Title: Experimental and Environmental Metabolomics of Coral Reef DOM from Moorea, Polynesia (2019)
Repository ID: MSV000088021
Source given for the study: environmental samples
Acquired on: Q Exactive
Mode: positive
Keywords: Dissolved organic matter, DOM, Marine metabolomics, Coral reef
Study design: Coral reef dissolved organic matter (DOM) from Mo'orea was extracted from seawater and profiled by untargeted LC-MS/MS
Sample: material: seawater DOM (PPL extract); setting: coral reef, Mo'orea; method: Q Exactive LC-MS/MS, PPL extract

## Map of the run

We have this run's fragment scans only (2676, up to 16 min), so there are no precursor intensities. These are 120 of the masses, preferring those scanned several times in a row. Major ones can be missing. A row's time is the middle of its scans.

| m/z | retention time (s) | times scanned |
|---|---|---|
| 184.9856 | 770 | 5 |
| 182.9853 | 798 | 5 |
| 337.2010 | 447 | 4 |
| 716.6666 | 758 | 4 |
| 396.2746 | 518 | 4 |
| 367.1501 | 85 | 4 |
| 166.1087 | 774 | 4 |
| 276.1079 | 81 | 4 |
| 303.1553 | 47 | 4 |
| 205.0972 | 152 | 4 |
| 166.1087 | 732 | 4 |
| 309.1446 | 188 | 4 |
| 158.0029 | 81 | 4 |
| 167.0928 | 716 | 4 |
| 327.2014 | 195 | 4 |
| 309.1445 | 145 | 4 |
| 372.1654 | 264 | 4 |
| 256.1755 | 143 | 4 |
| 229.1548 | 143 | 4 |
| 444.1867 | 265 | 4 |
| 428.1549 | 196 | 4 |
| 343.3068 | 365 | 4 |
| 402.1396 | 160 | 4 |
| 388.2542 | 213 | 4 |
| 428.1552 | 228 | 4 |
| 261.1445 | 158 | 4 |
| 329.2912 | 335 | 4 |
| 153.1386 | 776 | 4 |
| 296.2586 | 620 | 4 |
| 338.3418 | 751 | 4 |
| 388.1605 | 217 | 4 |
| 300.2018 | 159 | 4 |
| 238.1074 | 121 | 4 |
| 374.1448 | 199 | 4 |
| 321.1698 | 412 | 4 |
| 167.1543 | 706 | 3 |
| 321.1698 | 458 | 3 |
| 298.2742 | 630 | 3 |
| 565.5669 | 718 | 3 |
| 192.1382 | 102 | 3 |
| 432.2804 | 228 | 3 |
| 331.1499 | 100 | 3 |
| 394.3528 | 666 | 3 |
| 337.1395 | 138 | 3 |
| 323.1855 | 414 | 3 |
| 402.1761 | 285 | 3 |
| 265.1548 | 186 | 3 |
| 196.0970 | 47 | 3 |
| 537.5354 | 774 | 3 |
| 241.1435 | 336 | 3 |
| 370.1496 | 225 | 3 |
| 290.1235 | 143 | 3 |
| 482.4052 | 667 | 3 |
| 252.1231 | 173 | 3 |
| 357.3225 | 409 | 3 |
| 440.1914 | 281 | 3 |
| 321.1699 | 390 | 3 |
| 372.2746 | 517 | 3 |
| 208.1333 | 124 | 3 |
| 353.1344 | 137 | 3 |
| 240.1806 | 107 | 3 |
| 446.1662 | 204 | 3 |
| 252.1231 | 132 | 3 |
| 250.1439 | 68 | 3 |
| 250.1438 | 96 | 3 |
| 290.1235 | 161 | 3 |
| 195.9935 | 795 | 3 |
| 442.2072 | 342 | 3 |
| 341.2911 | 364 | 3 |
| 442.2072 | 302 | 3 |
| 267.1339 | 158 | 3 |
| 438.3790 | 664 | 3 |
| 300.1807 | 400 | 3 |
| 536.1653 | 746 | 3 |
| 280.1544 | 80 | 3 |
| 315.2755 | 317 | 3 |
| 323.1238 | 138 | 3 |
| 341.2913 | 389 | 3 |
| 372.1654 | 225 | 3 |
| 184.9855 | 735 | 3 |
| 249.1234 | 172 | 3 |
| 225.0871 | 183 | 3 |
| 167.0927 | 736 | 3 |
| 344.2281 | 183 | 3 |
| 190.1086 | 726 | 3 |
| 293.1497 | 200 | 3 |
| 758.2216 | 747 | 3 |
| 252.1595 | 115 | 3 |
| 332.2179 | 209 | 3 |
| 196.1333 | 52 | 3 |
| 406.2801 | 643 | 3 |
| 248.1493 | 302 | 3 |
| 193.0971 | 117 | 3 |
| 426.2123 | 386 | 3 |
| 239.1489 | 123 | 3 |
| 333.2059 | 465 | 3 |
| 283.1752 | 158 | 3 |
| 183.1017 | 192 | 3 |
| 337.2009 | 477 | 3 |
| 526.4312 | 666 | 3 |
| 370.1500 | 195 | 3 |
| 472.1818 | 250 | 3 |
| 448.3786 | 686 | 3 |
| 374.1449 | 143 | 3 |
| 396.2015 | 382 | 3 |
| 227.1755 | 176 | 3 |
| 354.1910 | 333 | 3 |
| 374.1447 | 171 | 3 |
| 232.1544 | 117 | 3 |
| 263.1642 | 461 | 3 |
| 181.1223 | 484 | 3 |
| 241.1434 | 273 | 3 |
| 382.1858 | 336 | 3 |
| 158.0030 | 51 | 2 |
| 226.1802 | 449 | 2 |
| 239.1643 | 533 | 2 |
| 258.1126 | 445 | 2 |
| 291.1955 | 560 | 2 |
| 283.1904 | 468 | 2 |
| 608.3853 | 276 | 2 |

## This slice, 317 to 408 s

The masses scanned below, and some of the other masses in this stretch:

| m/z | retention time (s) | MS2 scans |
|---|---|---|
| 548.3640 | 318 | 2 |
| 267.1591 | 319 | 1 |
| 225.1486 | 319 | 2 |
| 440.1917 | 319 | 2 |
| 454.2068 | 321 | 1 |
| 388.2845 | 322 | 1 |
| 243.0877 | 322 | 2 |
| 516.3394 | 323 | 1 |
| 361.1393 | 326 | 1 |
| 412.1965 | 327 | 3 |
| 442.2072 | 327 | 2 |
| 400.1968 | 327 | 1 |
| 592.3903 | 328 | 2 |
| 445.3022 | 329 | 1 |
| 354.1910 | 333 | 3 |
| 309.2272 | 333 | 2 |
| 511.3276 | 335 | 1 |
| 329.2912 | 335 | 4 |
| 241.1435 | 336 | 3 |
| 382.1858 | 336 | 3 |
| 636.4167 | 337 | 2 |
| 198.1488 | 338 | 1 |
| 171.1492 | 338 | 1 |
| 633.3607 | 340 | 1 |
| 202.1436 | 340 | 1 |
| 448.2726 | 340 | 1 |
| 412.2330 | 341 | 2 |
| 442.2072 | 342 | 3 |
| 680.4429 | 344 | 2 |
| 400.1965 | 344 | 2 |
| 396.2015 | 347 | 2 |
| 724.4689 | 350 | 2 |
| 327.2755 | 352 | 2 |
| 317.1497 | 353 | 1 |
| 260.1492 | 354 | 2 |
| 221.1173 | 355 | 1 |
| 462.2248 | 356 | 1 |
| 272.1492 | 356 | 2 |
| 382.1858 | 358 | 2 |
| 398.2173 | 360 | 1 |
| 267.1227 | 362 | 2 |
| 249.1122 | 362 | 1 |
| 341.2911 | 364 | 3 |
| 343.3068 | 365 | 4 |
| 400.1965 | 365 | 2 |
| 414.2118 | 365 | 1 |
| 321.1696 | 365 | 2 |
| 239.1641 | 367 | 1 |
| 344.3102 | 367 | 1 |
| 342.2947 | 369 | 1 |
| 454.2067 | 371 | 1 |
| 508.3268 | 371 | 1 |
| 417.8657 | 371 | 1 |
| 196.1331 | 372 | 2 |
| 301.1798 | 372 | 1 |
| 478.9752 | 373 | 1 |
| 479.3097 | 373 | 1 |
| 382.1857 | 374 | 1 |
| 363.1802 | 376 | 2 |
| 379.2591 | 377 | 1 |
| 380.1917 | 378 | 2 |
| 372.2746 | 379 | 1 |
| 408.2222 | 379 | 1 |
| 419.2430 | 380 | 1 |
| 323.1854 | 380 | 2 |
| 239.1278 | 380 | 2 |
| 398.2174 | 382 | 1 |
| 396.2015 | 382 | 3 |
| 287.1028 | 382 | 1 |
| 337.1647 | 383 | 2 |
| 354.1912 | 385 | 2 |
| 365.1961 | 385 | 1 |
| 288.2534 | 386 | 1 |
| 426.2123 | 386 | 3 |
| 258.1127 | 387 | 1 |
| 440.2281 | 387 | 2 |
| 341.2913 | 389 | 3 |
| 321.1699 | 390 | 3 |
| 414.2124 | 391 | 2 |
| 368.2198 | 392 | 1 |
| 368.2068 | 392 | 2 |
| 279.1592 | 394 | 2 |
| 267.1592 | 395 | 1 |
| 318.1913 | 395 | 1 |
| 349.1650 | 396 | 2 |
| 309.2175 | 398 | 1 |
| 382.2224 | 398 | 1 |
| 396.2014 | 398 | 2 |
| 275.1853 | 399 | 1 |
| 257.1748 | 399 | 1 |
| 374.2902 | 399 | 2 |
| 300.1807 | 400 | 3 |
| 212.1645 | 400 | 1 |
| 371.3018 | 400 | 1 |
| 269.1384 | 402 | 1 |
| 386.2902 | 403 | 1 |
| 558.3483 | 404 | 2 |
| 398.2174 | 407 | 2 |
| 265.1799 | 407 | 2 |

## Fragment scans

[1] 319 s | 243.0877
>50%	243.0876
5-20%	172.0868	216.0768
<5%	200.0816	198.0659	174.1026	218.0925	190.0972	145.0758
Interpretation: C12H10N4O2, seen as [M+H]+. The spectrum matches lumichrome, Cc1cc2nc3nc(O)nc(O)c3nc2cc1C (MSI level 2). Stereochemistry is not determined.
Annotated peaks: 243.0876 C12H11N4O2+ precursor; 216.0768 C11H10N3O2+ (HCN lost); 200.0816 C11H10N3O+ (HNCO lost); 198.0659 C11H8N3O+ (CH3NO lost); 172.0868 C10H10N3+ (C2HNO2 lost)

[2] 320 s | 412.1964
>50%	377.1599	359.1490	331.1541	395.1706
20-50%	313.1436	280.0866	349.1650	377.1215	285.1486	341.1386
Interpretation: Composition C20H30NO8+; not identified further.
Annotated peaks: 395.1706 C20H27O8+ (NH3 lost); 377.1599 C20H25O7+ (H2O + NH3 lost); 359.1490 C20H23O6+ (2 H2O + NH3 lost); 349.1650 C19H25O6+ (CH5NO2 lost); 341.1386 C20H21O5+; 331.1541 C19H23O5+; 313.1436 C19H21O4+; 285.1486 C18H21O3+

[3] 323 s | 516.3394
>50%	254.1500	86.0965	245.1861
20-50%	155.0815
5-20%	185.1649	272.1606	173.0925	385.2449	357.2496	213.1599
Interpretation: Ion C24H46N5O7+, likely [M+H]+ of C24H45N5O7; structure open.
Annotated peaks: 385.2449 C18H33N4O5+ (C6H13NO2 lost); 357.2496 C17H33N4O4+ (C7H13NO3 lost); 272.1606 C12H22N3O4+; 254.1500 C12H20N3O3+; 245.1861 C12H25N2O3+; 213.1599 C11H21N2O2+; 185.1649 C10H21N2O+; 173.0925 C7H13N2O3+; 155.0815 C7H11N2O2+; 86.0965 C5H12N+

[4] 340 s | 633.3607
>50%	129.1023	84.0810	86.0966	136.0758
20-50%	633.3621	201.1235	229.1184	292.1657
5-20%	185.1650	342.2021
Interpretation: Ion C31H49N6O8+, likely [M+H]+ of C31H48N6O8; structure open. Class: Carboxylic acids and derivatives.
Annotated peaks: 633.3621 C31H49N6O8+ precursor; 342.2021 C16H28N3O5+; 292.1657 C15H22N3O3+; 229.1184 C10H17N2O4+; 201.1235 C9H17N2O3+; 185.1650 C10H21N2O+; 136.0758 C8H10NO+; 129.1023 C6H13N2O+; 86.0966 C5H12N+; 84.0810 C5H10N+

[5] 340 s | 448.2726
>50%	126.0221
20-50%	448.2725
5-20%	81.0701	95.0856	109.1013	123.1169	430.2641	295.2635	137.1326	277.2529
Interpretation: Composition C22H42NO6S+; not identified further.
Annotated peaks: 448.2725 C22H42NO6S+ precursor; 295.2635 C19H35O2+ (C3H7NO4S lost); 277.2529 C19H33O+ (C3H9NO5S lost); 137.1326 C10H17+; 126.0221 C2H8NO3S+; 123.1169 C9H15+; 109.1013 C8H13+; 95.0856 C7H11+; 81.0701 C6H9+

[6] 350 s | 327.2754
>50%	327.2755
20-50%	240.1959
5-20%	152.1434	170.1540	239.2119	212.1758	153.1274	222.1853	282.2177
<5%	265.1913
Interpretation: Ion C17H35N4O2+, likely [M+H]+ of C17H34N4O2; structure open.
Annotated peaks: 327.2755 C17H35N4O2+ precursor; 282.2177 C15H28N3O2+ (C2H7N lost); 240.1959 C14H26NO2+ (C3H9N3 lost); 239.2119 C14H27N2O+ (C3H8N2O lost); 222.1853 C14H24NO+ (C3H11N3O lost); 212.1758 C11H22N3O+ (C6H13NO lost); 170.1540 C10H20NO+ (C7H15N3O lost); 153.1274 C10H17O+ (C7H18N4O lost); 152.1434 C10H18N+ (C7H17N3O2 lost)

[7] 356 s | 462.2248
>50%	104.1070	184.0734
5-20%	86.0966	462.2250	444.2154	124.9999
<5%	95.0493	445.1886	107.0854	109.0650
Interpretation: Ranked ion formulas (unconfirmed): C21H37NO8P+ 0.84; C26H33NNaO5+ 0.08. Top candidate: [M+H]+ of C21H36NO8P. If C21H37NO8P+: assigned ions: 444.2154 C21H35NO7P+, 184.0734 C5H15NO4P+, 124.9999 C2H6O4P+, 104.1070 C5H14NO+, 86.0966 C5H12N+. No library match.

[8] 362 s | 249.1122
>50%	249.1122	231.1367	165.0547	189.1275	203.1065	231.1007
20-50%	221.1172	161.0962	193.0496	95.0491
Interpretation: Composition C14H17O4+; not identified further.
Annotated peaks: 249.1122 C14H17O4+ precursor; 221.1172 C13H17O3+ (CO lost); 203.1065 C13H15O2+ (CH2O2 lost); 193.0496 C10H9O4+ (C4H8 lost); 165.0547 C9H9O3+ (C5H8O lost); 161.0962 C11H13O+ (C3H4O3 lost); 95.0491 C6H7O+ (C8H10O3 lost)

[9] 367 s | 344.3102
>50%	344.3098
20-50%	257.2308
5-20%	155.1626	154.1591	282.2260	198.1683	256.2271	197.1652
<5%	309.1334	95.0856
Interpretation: Fragments with one fitting formula: 154.1591 C10H20N+, 95.0856 C7H11+. Formula: undetermined. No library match.

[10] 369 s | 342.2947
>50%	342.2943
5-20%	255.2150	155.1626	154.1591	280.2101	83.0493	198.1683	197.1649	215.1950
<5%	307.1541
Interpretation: Ion formula probably C18H37N4O2+. The selected precursor is its M+1 isotope peak.

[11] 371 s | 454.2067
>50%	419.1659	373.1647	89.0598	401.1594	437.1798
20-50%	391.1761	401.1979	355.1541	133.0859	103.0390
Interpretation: Ion C22H32NO9+, likely [M+NH4]+ of C22H28O9; structure open.
Annotated peaks: 437.1798 C22H29O9+ (NH3 lost); 401.1594 C22H25O7+ (2 H2O + NH3 lost); 391.1761 C21H27O7+ (CH5NO2 lost); 373.1647 C21H25O6+; 355.1541 C21H23O5+; 133.0859 C6H13O3+; 103.0390 C4H7O3+; 89.0598 C4H9O2+

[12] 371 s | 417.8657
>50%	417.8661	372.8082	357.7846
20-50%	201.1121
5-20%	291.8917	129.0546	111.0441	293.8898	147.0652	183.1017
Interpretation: Neutral losses: C2H7N to 372.8082. Fragments with one fitting formula: 147.0652 C6H11O4+, 129.0546 C6H9O3+, 111.0441 C6H7O2+. Formula: undetermined. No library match.

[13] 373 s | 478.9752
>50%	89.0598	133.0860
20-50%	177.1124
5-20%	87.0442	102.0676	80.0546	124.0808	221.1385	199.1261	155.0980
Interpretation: Fragments with one fitting formula: 133.0860 C6H13O3+, 89.0598 C4H9O2+, 87.0442 C4H7O2+. Formula: undetermined. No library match.

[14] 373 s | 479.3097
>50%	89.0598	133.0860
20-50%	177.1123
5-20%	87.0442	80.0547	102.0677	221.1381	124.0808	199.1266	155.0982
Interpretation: Fragments with one fitting formula: 133.0860 C6H13O3+, 89.0598 C4H9O2+, 87.0442 C4H7O2+. Formula: undetermined. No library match.

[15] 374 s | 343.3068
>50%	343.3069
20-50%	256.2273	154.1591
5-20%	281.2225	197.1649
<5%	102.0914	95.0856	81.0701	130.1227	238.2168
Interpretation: Fragments with one fitting formula: 154.1591 C10H20N+, 130.1227 C7H16NO+, 102.0914 C5H12NO+, 95.0856 C7H11+, 81.0701 C6H9+. Ranked ion formulas (unconfirmed): C18H39N4O2+ 0.29. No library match.

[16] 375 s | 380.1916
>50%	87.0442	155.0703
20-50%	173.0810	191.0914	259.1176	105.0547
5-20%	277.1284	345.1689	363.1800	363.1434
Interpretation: [M+NH4]+ of C16H26O9, probably CC(O)CC(=O)OC(C)CC(=O)OC(C)CC(=O)OC(C)CC(=O)O. Class: Carboxylic acids and derivatives.
Ranked candidates for C16H26O9 [M+NH4]+: CC(O)CC(=O)OC(C)CC(=O)OC(C)CC(=O)OC(C)CC(=O)O 0.71; not listed 0.29
Annotated peaks: 277.1284 C12H21O7+ (C4H9NO2 lost); 259.1176 C12H19O6+ (C4H11NO3 lost); 191.0914 C8H15O5+ (C8H15NO4 lost); 173.0810 C8H13O4+; 155.0703 C8H11O3+; 105.0547 C4H9O3+; 87.0442 C4H7O2+

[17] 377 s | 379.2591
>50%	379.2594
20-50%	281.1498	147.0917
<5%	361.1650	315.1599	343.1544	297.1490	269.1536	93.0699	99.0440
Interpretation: Ranked ion formulas (unconfirmed): C21H35N2O4+ 0.51. If C21H35N2O4+: fragment formulas: 281.1498 C14H21N2O4+, 147.0917 C9H11N2+. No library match.

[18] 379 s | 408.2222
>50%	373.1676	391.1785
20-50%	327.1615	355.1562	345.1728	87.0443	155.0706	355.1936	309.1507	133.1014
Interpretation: Composition C18H34NO9+; not identified further. This scan alone may not settle the call. Some main peaks are unassigned, so the spectrum may be mixed.

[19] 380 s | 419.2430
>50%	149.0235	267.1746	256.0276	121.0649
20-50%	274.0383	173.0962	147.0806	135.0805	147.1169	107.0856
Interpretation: Ion formula probably C24H35O6+.
Ranked candidates for C24H34O6 [M+H]+: CC(=O)OCC(=O)C1(O)CCC2C3CCC4=CC(=O)C(C)CC4(C)C3C(O)CC21C 0.14; CC(=O)OCC(=O)C1(O)C(C)CC2C3CCC4CC(=O)C=CC4(C)C3C(O)CC21C 0.06; CCC(=O)OC1(C(=O)CO)CCC2C3CCC4=CC(=O)C(O)CC4(C)C3CCC21C 0.06; not listed 0.74
Annotated peaks: 267.1746 C19H23O+ (C5H12O5 lost); 173.0962 C12H13O+; 149.0235 C8H5O3+; 147.1169 C11H15+; 147.0806 C10H11O+; 135.0805 C9H11O+; 121.0649 C8H9O+; 107.0856 C8H11+

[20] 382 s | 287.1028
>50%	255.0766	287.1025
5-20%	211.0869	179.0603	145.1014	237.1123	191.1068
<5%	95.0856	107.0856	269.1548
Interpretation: Ion C15H15N2O4+, likely [M+H]+ of C15H14N2O4; structure open.
Ranked candidates for C15H14N2O4 [M+H]+: COC(OC)c1nc(C(=O)O)cc2c1[nH]c1ccccc12 (in silico) 0.14; not listed 0.86
Annotated peaks: 287.1025 C15H15N2O4+ precursor; 255.0766 C14H11N2O3+ (CH4O lost); 211.0869 C13H11N2O+ (C2H4O3 lost); 191.1068 C12H15O2+ (C3N2O2 lost); 179.0603 C12H7N2+ (C3H8O4 lost); 145.1014 C11H13+ (C4H2N2O4 lost); 107.0856 C8H11+ (C7H4N2O4 lost); 95.0856 C7H11+ (C8H4N2O4 lost)

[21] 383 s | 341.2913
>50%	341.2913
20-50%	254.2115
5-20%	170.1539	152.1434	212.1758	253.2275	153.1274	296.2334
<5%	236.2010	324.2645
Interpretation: Ion formula probably C18H37N4O2+.
Annotated peaks: 341.2913 C18H37N4O2+ precursor; 324.2645 C18H34N3O2+ (NH3 lost); 296.2334 C16H30N3O2+ (C2H7N lost); 254.2115 C15H28NO2+ (C3H9N3 lost); 253.2275 C15H29N2O+ (C3H8N2O lost); 236.2010 C15H26NO+ (C3H11N3O lost); 212.1758 C11H22N3O+ (C7H15NO lost); 170.1539 C10H20NO+ (C8H17N3O lost); 153.1274 C10H17O+ (C8H20N4O lost); 152.1434 C10H18N+ (C8H19N3O2 lost)

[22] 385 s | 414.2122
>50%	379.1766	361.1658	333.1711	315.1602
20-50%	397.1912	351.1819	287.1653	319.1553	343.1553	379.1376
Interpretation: Ion C20H32NO8+, likely [M+NH4]+ of C20H28O8; structure open.
Annotated peaks: 361.1658 C20H25O6+ (2 H2O + NH3 lost); 315.1602 C19H23O4+; 287.1653 C18H23O3+

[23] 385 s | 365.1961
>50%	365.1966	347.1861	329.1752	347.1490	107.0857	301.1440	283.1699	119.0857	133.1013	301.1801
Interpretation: Ion C20H29O6+, likely [M+H]+ of C20H28O6; structure open.
Annotated peaks: 365.1966 C20H29O6+ precursor; 347.1861 C20H27O5+ (H2O lost); 329.1752 C20H25O4+ (2 H2O lost); 301.1801 C19H25O3+ (CH2O2 + H2O lost); 301.1440 C18H21O4+; 283.1699 C19H23O2+; 133.1013 C10H13+; 119.0857 C9H11+; 107.0857 C8H11+

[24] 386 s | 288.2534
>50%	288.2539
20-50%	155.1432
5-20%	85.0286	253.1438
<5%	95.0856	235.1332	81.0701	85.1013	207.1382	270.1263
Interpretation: Composition C16H34NO3+; not identified further.
Annotated peaks: 288.2539 C16H34NO3+ precursor; 155.1432 C10H19O+ (C6H15NO2 lost); 95.0856 C7H11+; 85.1013 C6H13+; 85.0286 C4H5O2+; 81.0701 C6H9+

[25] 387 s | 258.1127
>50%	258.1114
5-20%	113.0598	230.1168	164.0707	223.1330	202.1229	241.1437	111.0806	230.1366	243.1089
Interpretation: Ion formula probably C15H16NO3+.
Annotated peaks: 258.1114 C15H16NO3+ precursor; 230.1168 C14H16NO2+ (CO lost); 202.1229 C13H16NO+ (C2O2 lost); 164.0707 C9H10NO2+ (C6H6O lost); 113.0598 C6H9O2+ (C9H7NO lost); 111.0806 C7H11O+ (C8H5NO2 lost)

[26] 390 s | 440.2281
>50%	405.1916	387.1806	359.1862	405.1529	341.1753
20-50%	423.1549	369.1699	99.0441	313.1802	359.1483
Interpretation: Ion C22H34NO8+, likely [M+NH4]+ of C22H30O8; structure open.
Annotated peaks: 405.1916 C22H29O7+ (H2O + NH3 lost); 387.1806 C22H27O6+ (2 H2O + NH3 lost); 369.1699 C22H25O5+; 359.1862 C21H27O5+; 359.1483 C20H23O6+; 341.1753 C21H25O4+; 313.1802 C20H25O3+; 99.0441 C5H7O2+

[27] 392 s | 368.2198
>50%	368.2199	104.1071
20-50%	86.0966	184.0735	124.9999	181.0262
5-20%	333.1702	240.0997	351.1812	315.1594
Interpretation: Ion C16H35NO6P+, likely [M+H]+ of C16H34NO6P; structure open.
Annotated peaks: 368.2199 C16H35NO6P+ precursor; 240.0997 C8H19NO5P+ (C8H16O lost); 184.0735 C5H15NO4P+ (C11H20O2 lost); 181.0262 C5H10O5P+ (C11H25NO lost); 124.9999 C2H6O4P+; 104.1071 C5H14NO+; 86.0966 C5H12N+

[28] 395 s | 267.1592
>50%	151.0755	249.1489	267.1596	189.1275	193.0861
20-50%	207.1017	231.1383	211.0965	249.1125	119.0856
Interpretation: Composition C15H23O4+; not identified further.
Annotated peaks: 267.1596 C15H23O4+ precursor; 249.1489 C15H21O3+ (H2O lost); 231.1383 C15H19O2+ (2 H2O lost); 211.0965 C11H15O4+ (C4H8 lost); 207.1017 C12H15O3+ (C3H8O lost); 193.0861 C11H13O3+ (C4H10O lost); 189.1275 C13H17O+ (C2H6O3 lost); 151.0755 C9H11O2+ (C6H12O2 lost); 119.0856 C9H11+ (C6H12O4 lost)

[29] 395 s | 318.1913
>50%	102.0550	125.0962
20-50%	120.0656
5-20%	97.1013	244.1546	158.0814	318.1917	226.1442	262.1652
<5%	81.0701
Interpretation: Composition C15H28NO6+; not identified further.
Annotated peaks: 318.1917 C15H28NO6+ precursor; 262.1652 C12H24NO5+ (C3H4O lost); 244.1546 C12H22NO4+ (C3H6O2 lost); 226.1442 C12H20NO3+ (C3H8O3 lost); 158.0814 C7H12NO3+ (C8H16O3 lost); 125.0962 C8H13O+ (C7H15NO5 lost); 97.1013 C7H13+; 81.0701 C6H9+

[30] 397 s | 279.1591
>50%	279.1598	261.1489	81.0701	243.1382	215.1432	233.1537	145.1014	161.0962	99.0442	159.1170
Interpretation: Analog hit: artemisinin | CC1CCC2C(C)C(=O)OC3OC4(C)CCC1C32OO4 | [M+H-H2O]+ | delta +14.0157 | +CH2. Ion formula C16H23O4+. The link is tentative.
Annotated peaks: 279.1598 C16H23O4+ precursor; 261.1489 C16H21O3+ (H2O lost); 243.1382 C16H19O2+ (2 H2O lost); 233.1537 C15H21O2+ (CH2O2 lost); 215.1432 C15H19O+ (CH2O2 + H2O lost); 161.0962 C11H13O+ (C5H10O3 lost); 159.1170 C12H15+ (C4H8O4 lost); 145.1014 C11H13+ (C5H10O4 lost); 81.0701 C6H9+ (C10H14O4 lost)

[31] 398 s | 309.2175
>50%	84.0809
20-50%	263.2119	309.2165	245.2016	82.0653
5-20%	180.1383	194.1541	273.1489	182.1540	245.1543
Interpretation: C17H29N2O3+ fits the precursor's mass; [M+H]+ of C17H28N2O3. Structure not assigned.
Annotated peaks: 309.2165 C17H29N2O3+ precursor; 263.2119 C16H27N2O+ (CH2O2 lost); 245.2016 C16H25N2+ (CH2O2 + H2O lost); 245.1543 C16H21O2+; 194.1541 C12H20NO+ (C5H9NO2 lost); 182.1540 C11H20NO+ (C6H9NO2 lost); 180.1383 C11H18NO+ (C6H11NO2 lost); 84.0809 C5H10N+; 82.0653 C5H8N+

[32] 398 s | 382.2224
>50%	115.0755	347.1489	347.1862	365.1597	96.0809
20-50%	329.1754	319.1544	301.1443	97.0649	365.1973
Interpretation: Composition C20H32NO6+; not identified further.
Annotated peaks: 347.1862 C20H27O5+ (H2O + NH3 lost); 329.1754 C20H25O4+ (2 H2O + NH3 lost); 319.1544 C18H23O5+; 301.1443 C18H21O4+; 115.0755 C6H11O2+; 97.0649 C6H9O+

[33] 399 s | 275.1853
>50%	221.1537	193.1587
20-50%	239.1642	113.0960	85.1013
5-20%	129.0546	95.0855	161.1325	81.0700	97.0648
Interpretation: Ion C14H27O5+, likely [M+H]+ of C14H26O5; structure open.
Annotated peaks: 239.1642 C14H23O3+ (2 H2O lost); 221.1537 C14H21O2+ (3 H2O lost); 193.1587 C13H21O+; 161.1325 C12H17+; 129.0546 C6H9O3+ (C8H18O2 lost); 113.0960 C7H13O+ (C7H14O4 lost); 97.0648 C6H9O+ (C8H18O4 lost); 95.0855 C7H11+ (C7H16O5 lost); 85.1013 C6H13+ (C8H14O5 lost); 81.0700 C6H9+ (C8H18O5 lost)

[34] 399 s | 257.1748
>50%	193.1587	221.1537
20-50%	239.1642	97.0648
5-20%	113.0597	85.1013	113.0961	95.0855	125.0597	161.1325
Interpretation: Elutes with scan 33, and together they fit one molecule, C14H26O5, as [M+H]+ there and [M+H-H2O]+ here. That would make the ion C14H25O4+.
Annotated peaks: 239.1642 C14H23O3+ (H2O lost); 221.1537 C14H21O2+ (2 H2O lost); 193.1587 C13H21O+ (CH2O2 + H2O lost); 161.1325 C12H17+; 125.0597 C7H9O2+ (C7H16O2 lost); 113.0961 C7H13O+ (C7H12O3 lost); 113.0597 C6H9O2+ (C8H16O2 lost); 97.0648 C6H9O+ (C8H16O3 lost); 95.0855 C7H11+ (C7H14O4 lost); 85.1013 C6H13+ (C8H12O4 lost)

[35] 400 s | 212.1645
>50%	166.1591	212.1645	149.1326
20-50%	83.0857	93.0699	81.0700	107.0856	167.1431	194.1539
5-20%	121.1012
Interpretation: Composition C12H22NO2+; not identified further.
Annotated peaks: 212.1645 C12H22NO2+ precursor; 194.1539 C12H20NO+ (H2O lost); 167.1431 C11H19O+ (CH3NO lost); 166.1591 C11H20N+ (CH2O2 lost); 149.1326 C11H17+ (CH5NO2 lost); 121.1012 C9H13+ (C3H9NO2 lost); 107.0856 C8H11+ (C4H11NO2 lost); 93.0699 C7H9+ (C5H13NO2 lost); 83.0857 C6H11+ (C6H11NO2 lost); 81.0700 C6H9+ (C6H13NO2 lost)

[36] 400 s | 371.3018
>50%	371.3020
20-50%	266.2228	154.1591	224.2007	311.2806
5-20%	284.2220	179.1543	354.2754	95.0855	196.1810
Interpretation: Composition C19H39N4O3+; not identified further.
Annotated peaks: 371.3020 C19H39N4O3+ precursor; 354.2754 C19H36N3O3+ (NH3 lost); 311.2806 C17H35N4O+ (C2H4O2 lost); 284.2220 C16H30NO3+ (C3H9N3 lost); 266.2228 C15H28N3O+ (C4H11NO2 lost); 224.2007 C14H26NO+ (C5H13N3O2 lost); 196.1810 C11H22N3+ (C8H17NO3 lost); 179.1543 C11H19N2+ (C8H20N2O3 lost); 154.1591 C10H20N+; 95.0855 C7H11+

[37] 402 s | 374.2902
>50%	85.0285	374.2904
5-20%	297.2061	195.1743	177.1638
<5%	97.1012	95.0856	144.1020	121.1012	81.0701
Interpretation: acylcarnitine; CAR 13:0;O; C20H39NO5; [M+H]+.
Annotated peaks: 374.2904 C20H40NO5+ precursor; 297.2061 C17H29O4+; 195.1743 C13H23O+ (C7H17NO4 lost); 177.1638 C13H21+; 97.1012 C7H13+; 85.0285 C4H5O2+

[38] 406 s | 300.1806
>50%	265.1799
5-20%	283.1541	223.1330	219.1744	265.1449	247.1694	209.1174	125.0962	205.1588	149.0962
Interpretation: Ion formula probably C15H26NO5+. Some main peaks are unassigned, so the spectrum may be mixed.

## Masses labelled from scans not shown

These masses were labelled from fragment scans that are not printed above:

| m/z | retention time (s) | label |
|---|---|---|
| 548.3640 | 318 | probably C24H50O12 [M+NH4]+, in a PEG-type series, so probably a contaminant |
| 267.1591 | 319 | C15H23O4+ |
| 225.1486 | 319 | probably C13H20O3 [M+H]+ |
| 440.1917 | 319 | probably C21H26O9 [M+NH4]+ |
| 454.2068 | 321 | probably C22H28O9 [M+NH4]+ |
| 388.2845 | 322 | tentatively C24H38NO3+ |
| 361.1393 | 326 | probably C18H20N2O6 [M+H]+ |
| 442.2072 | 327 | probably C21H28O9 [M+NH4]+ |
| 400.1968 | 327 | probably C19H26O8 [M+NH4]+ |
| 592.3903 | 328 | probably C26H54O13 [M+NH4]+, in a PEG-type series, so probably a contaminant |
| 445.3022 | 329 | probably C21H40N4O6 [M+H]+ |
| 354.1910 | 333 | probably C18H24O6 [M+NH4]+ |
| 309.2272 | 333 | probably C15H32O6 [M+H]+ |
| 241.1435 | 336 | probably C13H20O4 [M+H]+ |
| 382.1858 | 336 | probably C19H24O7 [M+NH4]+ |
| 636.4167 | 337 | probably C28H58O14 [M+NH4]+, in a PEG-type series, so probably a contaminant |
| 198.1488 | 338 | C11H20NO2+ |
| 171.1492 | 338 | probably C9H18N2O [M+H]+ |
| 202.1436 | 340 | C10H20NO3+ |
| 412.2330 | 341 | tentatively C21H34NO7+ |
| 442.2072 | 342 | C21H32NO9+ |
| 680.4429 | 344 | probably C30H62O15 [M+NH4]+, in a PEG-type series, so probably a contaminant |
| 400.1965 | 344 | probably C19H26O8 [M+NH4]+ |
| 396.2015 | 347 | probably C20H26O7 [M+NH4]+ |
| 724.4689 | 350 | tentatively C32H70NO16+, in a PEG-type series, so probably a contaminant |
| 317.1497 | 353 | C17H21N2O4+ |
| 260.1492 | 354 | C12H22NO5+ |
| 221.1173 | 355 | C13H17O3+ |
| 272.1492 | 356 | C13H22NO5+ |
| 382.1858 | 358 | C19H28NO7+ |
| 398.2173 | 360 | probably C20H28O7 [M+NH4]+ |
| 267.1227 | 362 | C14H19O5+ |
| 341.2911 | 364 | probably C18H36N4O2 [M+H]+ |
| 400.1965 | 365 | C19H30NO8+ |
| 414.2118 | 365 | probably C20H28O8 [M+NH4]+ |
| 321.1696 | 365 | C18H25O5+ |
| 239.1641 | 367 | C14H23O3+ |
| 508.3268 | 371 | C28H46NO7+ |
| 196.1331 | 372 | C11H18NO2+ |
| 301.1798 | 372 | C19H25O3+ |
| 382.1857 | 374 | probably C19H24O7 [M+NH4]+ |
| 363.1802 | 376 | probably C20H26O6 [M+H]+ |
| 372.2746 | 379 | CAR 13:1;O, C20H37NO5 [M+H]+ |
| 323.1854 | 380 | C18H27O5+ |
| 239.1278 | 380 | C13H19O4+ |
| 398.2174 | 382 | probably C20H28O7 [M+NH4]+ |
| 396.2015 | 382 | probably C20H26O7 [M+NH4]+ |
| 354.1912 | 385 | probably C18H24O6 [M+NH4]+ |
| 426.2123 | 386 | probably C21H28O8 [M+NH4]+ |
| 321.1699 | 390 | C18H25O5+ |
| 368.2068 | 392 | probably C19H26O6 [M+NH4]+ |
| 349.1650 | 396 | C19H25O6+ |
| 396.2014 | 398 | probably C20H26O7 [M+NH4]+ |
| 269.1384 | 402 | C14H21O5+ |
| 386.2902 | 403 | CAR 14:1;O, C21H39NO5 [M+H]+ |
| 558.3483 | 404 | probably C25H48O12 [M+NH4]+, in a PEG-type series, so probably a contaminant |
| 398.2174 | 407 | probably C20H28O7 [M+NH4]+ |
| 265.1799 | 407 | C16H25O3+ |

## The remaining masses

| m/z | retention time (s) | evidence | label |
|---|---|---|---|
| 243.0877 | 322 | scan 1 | putatively lumichrome, C12H10N4O2 [M+H]+ |
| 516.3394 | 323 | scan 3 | probably C24H45N5O7 [M+H]+ |
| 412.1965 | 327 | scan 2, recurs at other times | C20H30NO8+ (perhaps background, or a peak's tail) |
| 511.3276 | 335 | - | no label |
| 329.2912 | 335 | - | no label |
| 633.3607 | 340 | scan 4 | probably C31H48N6O8 [M+H]+ |
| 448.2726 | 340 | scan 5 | C22H42NO6S+ |
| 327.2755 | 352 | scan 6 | probably C17H34N4O2 [M+H]+ |
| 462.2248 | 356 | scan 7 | no label |
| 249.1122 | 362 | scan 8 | C14H17O4+ |
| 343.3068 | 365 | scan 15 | no label |
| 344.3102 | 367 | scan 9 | no label |
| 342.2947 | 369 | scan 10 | perhaps an isotope peak of C18H37N4O2+ |
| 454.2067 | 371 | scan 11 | probably C22H28O9 [M+NH4]+ |
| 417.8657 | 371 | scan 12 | no label |
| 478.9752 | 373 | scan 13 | no label |
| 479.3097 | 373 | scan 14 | no label |
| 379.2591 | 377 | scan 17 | no label |
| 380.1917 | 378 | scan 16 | likely CC(O)CC(=O)OC(C)CC(=O)OC(C)CC(=O)OC(C)CC(=O)O, C16H26O9 [M+NH4]+ |
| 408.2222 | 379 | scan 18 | probably C18H34NO9+ (the spectrum may be mixed) |
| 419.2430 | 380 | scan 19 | tentatively C24H35O6+ |
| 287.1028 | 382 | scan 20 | probably C15H14N2O4 [M+H]+ |
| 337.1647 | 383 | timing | probably [M+H]+ of the molecule that gives 354.1912 (C18H24O6) |
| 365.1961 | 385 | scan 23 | probably C20H28O6 [M+H]+ |
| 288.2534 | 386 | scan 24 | C16H34NO3+ |
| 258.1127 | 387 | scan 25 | tentatively C15H16NO3+ |
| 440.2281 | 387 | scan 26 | probably C22H30O8 [M+NH4]+ |
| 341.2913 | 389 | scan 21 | tentatively C18H37N4O2+ |
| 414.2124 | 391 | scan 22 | probably C20H28O8 [M+NH4]+ |
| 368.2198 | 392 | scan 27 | probably C16H34NO6P [M+H]+ |
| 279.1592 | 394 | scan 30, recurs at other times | C16H23O4+ (perhaps background, or a peak's tail) |
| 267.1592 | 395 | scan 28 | C15H23O4+ |
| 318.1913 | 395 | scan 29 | C15H28NO6+ |
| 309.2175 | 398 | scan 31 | probably C17H28N2O3 [M+H]+ |
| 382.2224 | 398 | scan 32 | C20H32NO6+ |
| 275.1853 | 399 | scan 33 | probably C14H26O5 [M+H]+ |
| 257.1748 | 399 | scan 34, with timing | probably [M+H-H2O]+ of the molecule that gives 275.1853 (C14H26O5) |
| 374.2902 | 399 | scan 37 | CAR 13:0;O, C20H39NO5 [M+H]+ |
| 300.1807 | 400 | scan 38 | tentatively C15H26NO5+ (the spectrum may be mixed) |
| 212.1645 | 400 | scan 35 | C12H22NO2+ |
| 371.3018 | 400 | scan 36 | C19H39N4O3+ |

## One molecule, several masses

- At 385 s, 2 masses probably come from one molecule, C18H24O6: 354.1912 [M+NH4]+ and 337.1647 [M+H]+.
- At 399 s, 2 masses probably come from one molecule, C14H26O5: 275.1853 [M+H]+ and 257.1748 [M+H-H2O]+.